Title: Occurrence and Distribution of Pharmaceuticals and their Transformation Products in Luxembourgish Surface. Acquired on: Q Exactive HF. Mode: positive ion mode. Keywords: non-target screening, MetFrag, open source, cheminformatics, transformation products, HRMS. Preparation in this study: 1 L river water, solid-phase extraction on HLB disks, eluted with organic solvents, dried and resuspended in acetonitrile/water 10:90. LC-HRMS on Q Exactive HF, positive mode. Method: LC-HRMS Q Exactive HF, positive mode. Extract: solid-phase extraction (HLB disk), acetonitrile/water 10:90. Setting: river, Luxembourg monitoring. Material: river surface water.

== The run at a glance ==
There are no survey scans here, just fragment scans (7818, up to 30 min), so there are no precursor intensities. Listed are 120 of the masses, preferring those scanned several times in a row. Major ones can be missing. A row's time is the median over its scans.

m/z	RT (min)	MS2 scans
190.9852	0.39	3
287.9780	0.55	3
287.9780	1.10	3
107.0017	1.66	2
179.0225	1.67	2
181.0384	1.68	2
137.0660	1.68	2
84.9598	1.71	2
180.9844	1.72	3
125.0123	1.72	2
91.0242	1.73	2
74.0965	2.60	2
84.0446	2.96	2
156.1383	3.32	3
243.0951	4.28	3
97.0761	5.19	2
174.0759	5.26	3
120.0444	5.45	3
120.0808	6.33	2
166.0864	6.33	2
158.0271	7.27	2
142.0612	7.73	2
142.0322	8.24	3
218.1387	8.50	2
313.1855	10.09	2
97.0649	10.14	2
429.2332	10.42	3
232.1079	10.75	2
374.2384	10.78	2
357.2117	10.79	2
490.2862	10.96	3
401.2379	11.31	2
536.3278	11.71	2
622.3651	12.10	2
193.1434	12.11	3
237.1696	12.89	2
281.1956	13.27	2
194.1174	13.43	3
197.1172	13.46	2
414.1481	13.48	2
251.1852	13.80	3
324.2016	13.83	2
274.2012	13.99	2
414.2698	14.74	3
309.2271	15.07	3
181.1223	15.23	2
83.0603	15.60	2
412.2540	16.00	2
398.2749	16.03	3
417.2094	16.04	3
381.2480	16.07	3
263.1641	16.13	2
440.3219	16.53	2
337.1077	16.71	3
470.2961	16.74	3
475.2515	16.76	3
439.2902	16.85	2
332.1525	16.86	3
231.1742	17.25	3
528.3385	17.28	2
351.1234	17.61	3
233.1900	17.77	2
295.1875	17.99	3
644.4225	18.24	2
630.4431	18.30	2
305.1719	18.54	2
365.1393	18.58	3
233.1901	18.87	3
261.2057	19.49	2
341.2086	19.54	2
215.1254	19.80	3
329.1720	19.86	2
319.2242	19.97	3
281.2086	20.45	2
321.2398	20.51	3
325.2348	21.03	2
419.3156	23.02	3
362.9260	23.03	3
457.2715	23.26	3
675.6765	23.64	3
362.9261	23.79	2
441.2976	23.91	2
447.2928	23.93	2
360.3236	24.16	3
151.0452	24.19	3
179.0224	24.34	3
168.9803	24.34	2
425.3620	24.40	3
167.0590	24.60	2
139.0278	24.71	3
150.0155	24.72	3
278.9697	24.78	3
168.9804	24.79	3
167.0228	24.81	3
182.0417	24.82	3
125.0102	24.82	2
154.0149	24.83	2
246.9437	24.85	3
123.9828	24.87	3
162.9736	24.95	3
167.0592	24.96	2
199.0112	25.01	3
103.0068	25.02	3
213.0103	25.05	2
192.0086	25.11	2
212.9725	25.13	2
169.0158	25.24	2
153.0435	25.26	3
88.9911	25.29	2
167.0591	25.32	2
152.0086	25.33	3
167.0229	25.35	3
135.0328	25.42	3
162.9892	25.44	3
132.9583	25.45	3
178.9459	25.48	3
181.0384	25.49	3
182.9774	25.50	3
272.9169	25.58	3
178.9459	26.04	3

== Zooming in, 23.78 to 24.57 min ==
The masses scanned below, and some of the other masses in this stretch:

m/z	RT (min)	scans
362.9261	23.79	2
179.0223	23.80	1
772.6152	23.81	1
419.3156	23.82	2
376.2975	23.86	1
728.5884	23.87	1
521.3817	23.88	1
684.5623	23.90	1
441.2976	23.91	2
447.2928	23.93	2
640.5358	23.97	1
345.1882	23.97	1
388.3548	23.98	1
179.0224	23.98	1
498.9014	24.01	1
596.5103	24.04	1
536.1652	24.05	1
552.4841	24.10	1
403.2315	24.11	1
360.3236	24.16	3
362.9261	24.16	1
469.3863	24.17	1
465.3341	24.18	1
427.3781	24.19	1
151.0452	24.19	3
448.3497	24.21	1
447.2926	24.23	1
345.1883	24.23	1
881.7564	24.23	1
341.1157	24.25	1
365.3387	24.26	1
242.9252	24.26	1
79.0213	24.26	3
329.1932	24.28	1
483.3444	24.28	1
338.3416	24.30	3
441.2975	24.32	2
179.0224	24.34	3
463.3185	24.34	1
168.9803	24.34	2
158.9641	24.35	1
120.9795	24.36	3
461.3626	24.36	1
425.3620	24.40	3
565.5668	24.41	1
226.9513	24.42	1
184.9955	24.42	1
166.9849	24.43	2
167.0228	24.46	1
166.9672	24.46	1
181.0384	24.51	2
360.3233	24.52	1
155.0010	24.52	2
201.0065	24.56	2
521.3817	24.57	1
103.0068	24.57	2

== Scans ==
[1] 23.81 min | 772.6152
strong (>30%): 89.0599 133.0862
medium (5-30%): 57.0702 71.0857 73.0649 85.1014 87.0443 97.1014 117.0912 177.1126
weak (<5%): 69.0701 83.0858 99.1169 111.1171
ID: [M+NH4]+ of C40H82O12; a weak lead is CCCCCCCCCCCCCCCCCCOCCOCCOCCOCCOCCOCCOCCOCCOCCOCCOCCO or something close to it. Confidence 0.53.
Possible structures for C40H82O12 [M+NH4]+ (probability):
  CCCCCCCCCCCCCCCCCCOCCOCCOCCOCCOCCOCCOCCOCCOCCOCCOCCO (0.35)
  none of these (0.65)
Assigned peaks:
  57.0702: C4H9+
  69.0701: C5H9+
  71.0857: C5H11+
  73.0649: C4H9O+
  83.0858: C6H11+
  85.1014: C6H13+
  87.0443: C4H7O2+
  89.0599: C4H9O2+
  97.1014: C7H13+
  117.0912: C6H13O2+
  133.0862: C6H13O3+
  177.1126: C8H17O4+

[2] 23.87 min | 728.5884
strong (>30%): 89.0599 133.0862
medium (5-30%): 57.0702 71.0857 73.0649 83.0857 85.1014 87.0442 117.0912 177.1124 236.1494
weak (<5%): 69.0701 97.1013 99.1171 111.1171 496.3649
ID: [M+NH4]+ of C38H78O11; a weak lead is CCCCCCCCCCCCCCCCCCOCCOCCOCCOCCOCCOCCOCCOCCOCCOCCO or something close to it. Confidence 0.52. Class: Organooxygen compounds.
Possible structures for C38H78O11 [M+NH4]+ (probability):
  CCCCCCCCCCCCCCCCCCOCCOCCOCCOCCOCCOCCOCCOCCOCCOCCO (0.40)
  none of these (0.60)
Assigned peaks:
  57.0702: C4H9+
  71.0857: C5H11+
  73.0649: C4H9O+
  83.0857: C6H11+
  85.1014: C6H13+
  87.0442: C4H7O2+
  97.1013: C7H13+
  117.0912: C6H13O2+
  236.1494: C10H22NO5+

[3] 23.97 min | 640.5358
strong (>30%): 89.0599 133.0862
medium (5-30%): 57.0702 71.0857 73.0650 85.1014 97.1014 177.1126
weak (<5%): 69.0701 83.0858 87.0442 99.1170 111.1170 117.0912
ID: [M+NH4]+ of C34H70O9; a weak lead is CCCCCCCCCCCCCCCCCCOCCOCCOCCOCCOCCOCCOCCOCCO or something close to it. Confidence 0.53.
Possible structures for C34H70O9 [M+NH4]+ (probability):
  CCCCCCCCCCCCCCCCCCOCCOCCOCCOCCOCCOCCOCCOCCO (0.37)
  none of these (0.63)
Assigned peaks:
  57.0702: C4H9+
  71.0857: C5H11+
  73.0650: C4H9O+
  83.0858: C6H11+
  85.1014: C6H13+
  87.0442: C4H7O2+
  97.1014: C7H13+
  99.1170: C7H15+

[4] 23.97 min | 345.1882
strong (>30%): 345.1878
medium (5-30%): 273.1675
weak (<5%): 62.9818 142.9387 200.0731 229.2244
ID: Ion C15H30NaO7+, likely [M+Na]+ of C15H30O7; structure open. A better scan would help confirm this. Confidence 0.91.
Possible structures for C15H30O7 [M+Na]+ (probability):
  CCCCOCCOCCOCCOCCOCCC(=O)O (0.44)
  CC(O)COC(C)COC(C)COC(C)COCCC(=O)O (0.03)
  none of these (0.53)
Assigned peaks:
  273.1675: C12H26NaO5+ (loss of C3H4O2)
  345.1878: C15H30NaO7+ (precursor)

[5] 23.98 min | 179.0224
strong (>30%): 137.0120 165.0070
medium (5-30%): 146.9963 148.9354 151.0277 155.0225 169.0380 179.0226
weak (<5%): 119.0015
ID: Likely calcium adduct ion: CaC4H11O5+. A better scan would help confirm this. Confidence 0.89.

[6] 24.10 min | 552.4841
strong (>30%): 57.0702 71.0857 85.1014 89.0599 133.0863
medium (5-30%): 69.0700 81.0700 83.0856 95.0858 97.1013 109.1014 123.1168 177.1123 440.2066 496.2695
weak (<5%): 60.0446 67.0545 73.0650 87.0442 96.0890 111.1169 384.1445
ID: [M+NH4]+ of C30H62O7; a weak lead is CCCCCCCCCCCCCCCCCCOCCOCCOCCOCCOCCOCCO or something close to it. Confidence 0.63.
Assigned peaks:
  57.0702: C4H9+
  67.0545: C5H7+
  69.0700: C5H9+
  71.0857: C5H11+
  73.0650: C4H9O+
  81.0700: C6H9+
  83.0856: C6H11+
  85.1014: C6H13+
  95.0858: C7H11+
  97.1013: C7H13+
  109.1014: C8H13+
  111.1169: C8H15+
  123.1168: C9H15+

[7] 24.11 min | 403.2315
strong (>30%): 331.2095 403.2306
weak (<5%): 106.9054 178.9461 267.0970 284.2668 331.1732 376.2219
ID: Ion formula probably C18H36NaO8+. A better scan would help confirm this. Confidence 0.63.
Assigned peaks:
  331.1732: C14H28NaO7+ (loss of C4H8O)
  331.2095: C15H32NaO6+ (loss of C3H4O2)
  403.2306: C18H36NaO8+ (precursor)

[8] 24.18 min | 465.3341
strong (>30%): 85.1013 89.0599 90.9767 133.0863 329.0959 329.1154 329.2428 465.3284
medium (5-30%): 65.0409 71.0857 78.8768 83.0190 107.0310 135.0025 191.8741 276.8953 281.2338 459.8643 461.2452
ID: Ion formula probably C26H50KO4+. This ion alone may not settle the call.

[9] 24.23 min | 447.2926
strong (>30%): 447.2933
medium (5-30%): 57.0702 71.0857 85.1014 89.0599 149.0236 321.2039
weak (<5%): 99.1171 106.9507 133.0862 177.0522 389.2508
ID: Low-mass fragments fit 133.0862 C6H13O3+, 99.1171 C7H15+, 89.0599 C4H9O2+, 85.1014 C6H13+, 71.0857 C5H11+, 57.0702 C4H9+. Often a marker: 89.0599 (polyethylene glycol unit); isomers are possible. Formula candidates: C21H44NaO8+, score 0.49. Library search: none.

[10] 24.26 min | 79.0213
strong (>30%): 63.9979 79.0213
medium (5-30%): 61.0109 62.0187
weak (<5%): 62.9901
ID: Best structure, with high confidence: Dimethyl sulfoxide, C[S+](C)[O-] (C2H6OS, [M+H]+). Confidence 0.90.
Possible structures for C2H6OS [M+H]+ (probability):
  Dimethyl sulfoxide, C[S+](C)[O-] (0.90)
  none of these (0.10)
Assigned peaks:
  61.0109: C2H5S+ (loss of H2O)
  79.0213: C2H7OS+ (precursor)

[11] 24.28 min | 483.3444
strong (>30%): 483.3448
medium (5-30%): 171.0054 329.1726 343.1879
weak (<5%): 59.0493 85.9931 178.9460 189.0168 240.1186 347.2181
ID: Ion C29H48NaO4+, likely [M+Na]+ of C29H48O4; structure open. Confidence 0.95. Class: Benzene and substituted derivatives.
Possible structures for C29H48O4 [M+Na]+ (probability):
  1-O-decyl 2-O-undecyl benzene-1,2-dicarboxylate, CCCCCCCCCCCOC(=O)c1ccccc1C(=O)OCCCCCCCCCC (0.27)
  1-O-decyl 2-O-(9-methyldecyl) benzene-1,2-dicarboxylate, CCCCCCCCCCOC(=O)c1ccccc1C(=O)OCCCCCCCCC(C)C (0.10)
  CC(C)CCCCCCCCOC(=O)c1ccccc1C(=O)OCCCCCCCC(C)C (0.07)
  2-O-(8-methylnonyl) 1-O-undecyl benzene-1,2-dicarboxylate, CCCCCCCCCCCOC(=O)c1ccccc1C(=O)OCCCCCCCC(C)C (0.05)
  none of these (0.51)
Assigned peaks:
  59.0493: C3H7O+
  189.0168: C8H6NaO4+
  329.1726: C18H26NaO4+
  343.1879: C19H28NaO4+
  483.3448: C29H48NaO4+ (precursor)

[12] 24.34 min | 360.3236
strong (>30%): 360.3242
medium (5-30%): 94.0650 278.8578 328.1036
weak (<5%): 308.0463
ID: Ion formula C22H43NNaO+; adduct and structure open. This ion alone may not settle the call.

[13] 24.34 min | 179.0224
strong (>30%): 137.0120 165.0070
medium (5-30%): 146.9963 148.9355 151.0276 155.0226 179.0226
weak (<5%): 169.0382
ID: Likely calcium adduct ion: CaC4H11O5+. A better scan would help confirm this. Confidence 0.89.

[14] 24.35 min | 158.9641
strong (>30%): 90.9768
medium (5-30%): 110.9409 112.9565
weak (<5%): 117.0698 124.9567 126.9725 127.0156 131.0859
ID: Reads as salt cluster ion. Confidence 0.80.

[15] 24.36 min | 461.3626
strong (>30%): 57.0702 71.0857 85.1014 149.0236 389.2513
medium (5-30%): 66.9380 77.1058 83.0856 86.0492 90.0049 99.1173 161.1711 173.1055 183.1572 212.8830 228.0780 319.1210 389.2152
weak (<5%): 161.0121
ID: Ion formula C29H49O4+; adduct and structure open. Confidence 0.98.
Assigned peaks:
  57.0702: C4H9+
  71.0857: C5H11+
  83.0856: C6H11+
  85.1014: C6H13+
  99.1173: C7H15+
  149.0236: C8H5O3+

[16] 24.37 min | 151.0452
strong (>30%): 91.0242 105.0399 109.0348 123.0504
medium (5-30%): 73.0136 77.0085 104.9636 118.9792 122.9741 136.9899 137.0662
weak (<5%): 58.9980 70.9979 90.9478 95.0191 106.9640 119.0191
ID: Losses from the precursor: CO to 123.0504, C2H2O to 109.0348, CH2O2 to 105.0399, C2H4O2 to 91.0242. Formula: undetermined. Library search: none.

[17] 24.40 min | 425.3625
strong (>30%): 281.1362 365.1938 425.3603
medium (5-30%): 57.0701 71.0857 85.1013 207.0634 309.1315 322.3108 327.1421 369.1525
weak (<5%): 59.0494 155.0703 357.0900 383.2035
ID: Ion formula C26H49O4+; adduct and structure open. This ion alone may not settle the call.

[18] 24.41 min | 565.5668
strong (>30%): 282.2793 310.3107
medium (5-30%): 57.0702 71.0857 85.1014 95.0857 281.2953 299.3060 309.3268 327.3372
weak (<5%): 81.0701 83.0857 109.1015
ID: [M+H]+ of C36H72N2O2; probably N-[2-(hexadecanoylamino)ethyl]octadecanamide, CCCCCCCCCCCCCCCCCC(=O)NCCNC(=O)CCCCCCCCCCCCCCC or a near isomer. Confidence 0.72.
Assigned peaks:
  57.0702: C4H9+
  71.0857: C5H11+
  81.0701: C6H9+
  85.1014: C6H13+
  95.0857: C7H11+
  281.2953: C18H37N2+
  282.2793: C18H36NO+
  299.3060: C18H39N2O+
  309.3268: C20H41N2+
  310.3107: C20H40NO+
  327.3372: C20H43N2O+

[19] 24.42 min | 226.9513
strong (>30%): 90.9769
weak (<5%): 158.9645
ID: Reads as salt cluster ion. Confidence 0.97.

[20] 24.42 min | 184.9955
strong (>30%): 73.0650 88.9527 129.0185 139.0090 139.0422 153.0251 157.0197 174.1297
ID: Reads as inorganic or metal-containing ion. A better scan would help confirm this. Confidence 0.77.

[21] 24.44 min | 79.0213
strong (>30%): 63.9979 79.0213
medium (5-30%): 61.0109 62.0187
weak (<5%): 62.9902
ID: Best structure, with high confidence: Dimethyl sulfoxide, C[S+](C)[O-] (C2H6OS, [M+H]+). Confidence 0.90.
Possible structures for C2H6OS [M+H]+ (probability):
  Dimethyl sulfoxide, C[S+](C)[O-] (0.90)
  none of these (0.10)
Assigned peaks:
  61.0109: C2H5S+ (loss of H2O)
  79.0213: C2H7OS+ (precursor)

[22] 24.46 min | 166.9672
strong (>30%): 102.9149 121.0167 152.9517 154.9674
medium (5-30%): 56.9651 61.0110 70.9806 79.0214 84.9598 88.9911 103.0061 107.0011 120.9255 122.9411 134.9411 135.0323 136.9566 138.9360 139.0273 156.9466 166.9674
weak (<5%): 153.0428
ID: Reads as inorganic or metal-containing ion. Confidence 0.80.

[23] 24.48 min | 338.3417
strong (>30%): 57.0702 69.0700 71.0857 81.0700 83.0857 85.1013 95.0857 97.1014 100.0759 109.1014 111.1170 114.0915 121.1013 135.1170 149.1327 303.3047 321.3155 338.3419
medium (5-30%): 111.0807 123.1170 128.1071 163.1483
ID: Ion C22H44NO+, likely [M+H]+ of C22H43NO; structure open. Confidence 0.96.
Assigned peaks:
  57.0702: C4H9+
  69.0700: C5H9+
  71.0857: C5H11+
  81.0700: C6H9+
  83.0857: C6H11+
  85.1013: C6H13+
  95.0857: C7H11+
  97.1014: C7H13+
  100.0759: C5H10NO+
  109.1014: C8H13+
  111.0807: C7H11O+
  111.1170: C8H15+
  114.0915: C6H12NO+
  121.1013: C9H13+
  123.1170: C9H15+
  128.1071: C7H14NO+
  135.1170: C10H15+
  149.1327: C11H17+
  163.1483: C12H19+
  303.3047: C22H39+ (loss of H2O + NH3)
  321.3155: C22H41O+ (loss of NH3)
  338.3419: C22H44NO+ (precursor)

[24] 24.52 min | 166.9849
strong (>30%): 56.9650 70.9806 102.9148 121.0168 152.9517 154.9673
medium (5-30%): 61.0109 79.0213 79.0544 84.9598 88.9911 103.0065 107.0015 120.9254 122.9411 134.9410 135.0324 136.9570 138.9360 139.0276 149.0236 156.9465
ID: Reads as inorganic or metal-containing ion. Confidence 0.80.

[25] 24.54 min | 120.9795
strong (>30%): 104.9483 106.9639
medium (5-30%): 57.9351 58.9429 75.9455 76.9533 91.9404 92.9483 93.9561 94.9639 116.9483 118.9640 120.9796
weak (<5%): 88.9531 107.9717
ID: Reads as inorganic or metal-containing ion. Confidence 0.80.

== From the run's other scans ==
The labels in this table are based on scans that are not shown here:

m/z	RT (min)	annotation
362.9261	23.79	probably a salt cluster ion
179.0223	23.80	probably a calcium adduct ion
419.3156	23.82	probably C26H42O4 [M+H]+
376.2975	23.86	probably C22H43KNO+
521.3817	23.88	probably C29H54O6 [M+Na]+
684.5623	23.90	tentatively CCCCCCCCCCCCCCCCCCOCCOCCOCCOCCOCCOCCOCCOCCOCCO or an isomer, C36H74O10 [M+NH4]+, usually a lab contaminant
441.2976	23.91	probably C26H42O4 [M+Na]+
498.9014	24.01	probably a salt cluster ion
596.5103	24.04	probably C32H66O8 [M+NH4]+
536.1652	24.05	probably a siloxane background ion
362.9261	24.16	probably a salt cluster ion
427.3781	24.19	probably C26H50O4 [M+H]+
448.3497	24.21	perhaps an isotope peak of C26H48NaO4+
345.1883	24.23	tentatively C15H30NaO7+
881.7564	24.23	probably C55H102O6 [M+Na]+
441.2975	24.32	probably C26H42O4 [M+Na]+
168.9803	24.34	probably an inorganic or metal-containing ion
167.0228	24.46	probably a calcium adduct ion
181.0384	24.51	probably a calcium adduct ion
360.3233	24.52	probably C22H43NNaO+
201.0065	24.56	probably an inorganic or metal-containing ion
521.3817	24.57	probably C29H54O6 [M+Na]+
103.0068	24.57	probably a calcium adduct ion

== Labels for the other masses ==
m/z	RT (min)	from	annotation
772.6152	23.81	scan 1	tentatively CCCCCCCCCCCCCCCCCCOCCOCCOCCOCCOCCOCCOCCOCCOCCOCCOCCO or an isomer, C40H82O12 [M+NH4]+, usually a lab contaminant
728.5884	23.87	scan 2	tentatively CCCCCCCCCCCCCCCCCCOCCOCCOCCOCCOCCOCCOCCOCCOCCOCCO or an isomer, C38H78O11 [M+NH4]+, usually a lab contaminant
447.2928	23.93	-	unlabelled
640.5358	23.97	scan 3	tentatively CCCCCCCCCCCCCCCCCCOCCOCCOCCOCCOCCOCCOCCOCCO or an isomer, C34H70O9 [M+NH4]+, usually a lab contaminant
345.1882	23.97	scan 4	probably C15H30O7 [M+Na]+
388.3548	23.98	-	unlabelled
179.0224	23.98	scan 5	probably a calcium adduct ion
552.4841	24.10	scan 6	tentatively CCCCCCCCCCCCCCCCCCOCCOCCOCCOCCOCCOCCO or an isomer, C30H62O7 [M+NH4]+, usually a lab contaminant
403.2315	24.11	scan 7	tentatively C18H36NaO8+
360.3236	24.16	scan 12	probably C22H43NNaO+
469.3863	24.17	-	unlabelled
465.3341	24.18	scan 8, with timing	probably [M+K]+ of the molecule that gives 427.3781 (C26H50O4)
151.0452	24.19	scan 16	unlabelled
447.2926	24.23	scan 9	unlabelled
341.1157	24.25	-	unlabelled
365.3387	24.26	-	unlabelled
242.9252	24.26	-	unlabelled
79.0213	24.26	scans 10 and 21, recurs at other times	Dimethyl sulfoxide, C2H6OS [M+H]+, usually a lab contaminant (perhaps background, or a peak's tail)
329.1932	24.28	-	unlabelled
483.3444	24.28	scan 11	probably C29H48O4 [M+Na]+
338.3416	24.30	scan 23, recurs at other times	probably C22H43NO [M+H]+ (perhaps background, or a peak's tail)
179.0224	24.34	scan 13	probably a calcium adduct ion
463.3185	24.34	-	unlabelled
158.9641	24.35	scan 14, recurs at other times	probably a salt cluster ion (perhaps background, or a peak's tail)
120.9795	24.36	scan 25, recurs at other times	probably an inorganic or metal-containing ion (perhaps background, or a peak's tail)
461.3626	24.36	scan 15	C29H49O4+
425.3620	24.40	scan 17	probably C26H49O4+
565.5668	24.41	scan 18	likely N-[2-(hexadecanoylamino)ethyl]octadecanamide or an isomer, C36H72N2O2 [M+H]+, usually a lab contaminant
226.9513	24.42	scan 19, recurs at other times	probably a salt cluster ion (perhaps background, or a peak's tail)
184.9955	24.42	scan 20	probably an inorganic or metal-containing ion
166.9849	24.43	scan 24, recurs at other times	probably an inorganic or metal-containing ion (perhaps background, or a peak's tail)
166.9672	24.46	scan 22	probably an inorganic or metal-containing ion
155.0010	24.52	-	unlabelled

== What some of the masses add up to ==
- At 24.19 min, 2 masses probably come from one molecule, C26H50O4: 427.3781 [M+H]+ and 465.3341 [M+K]+.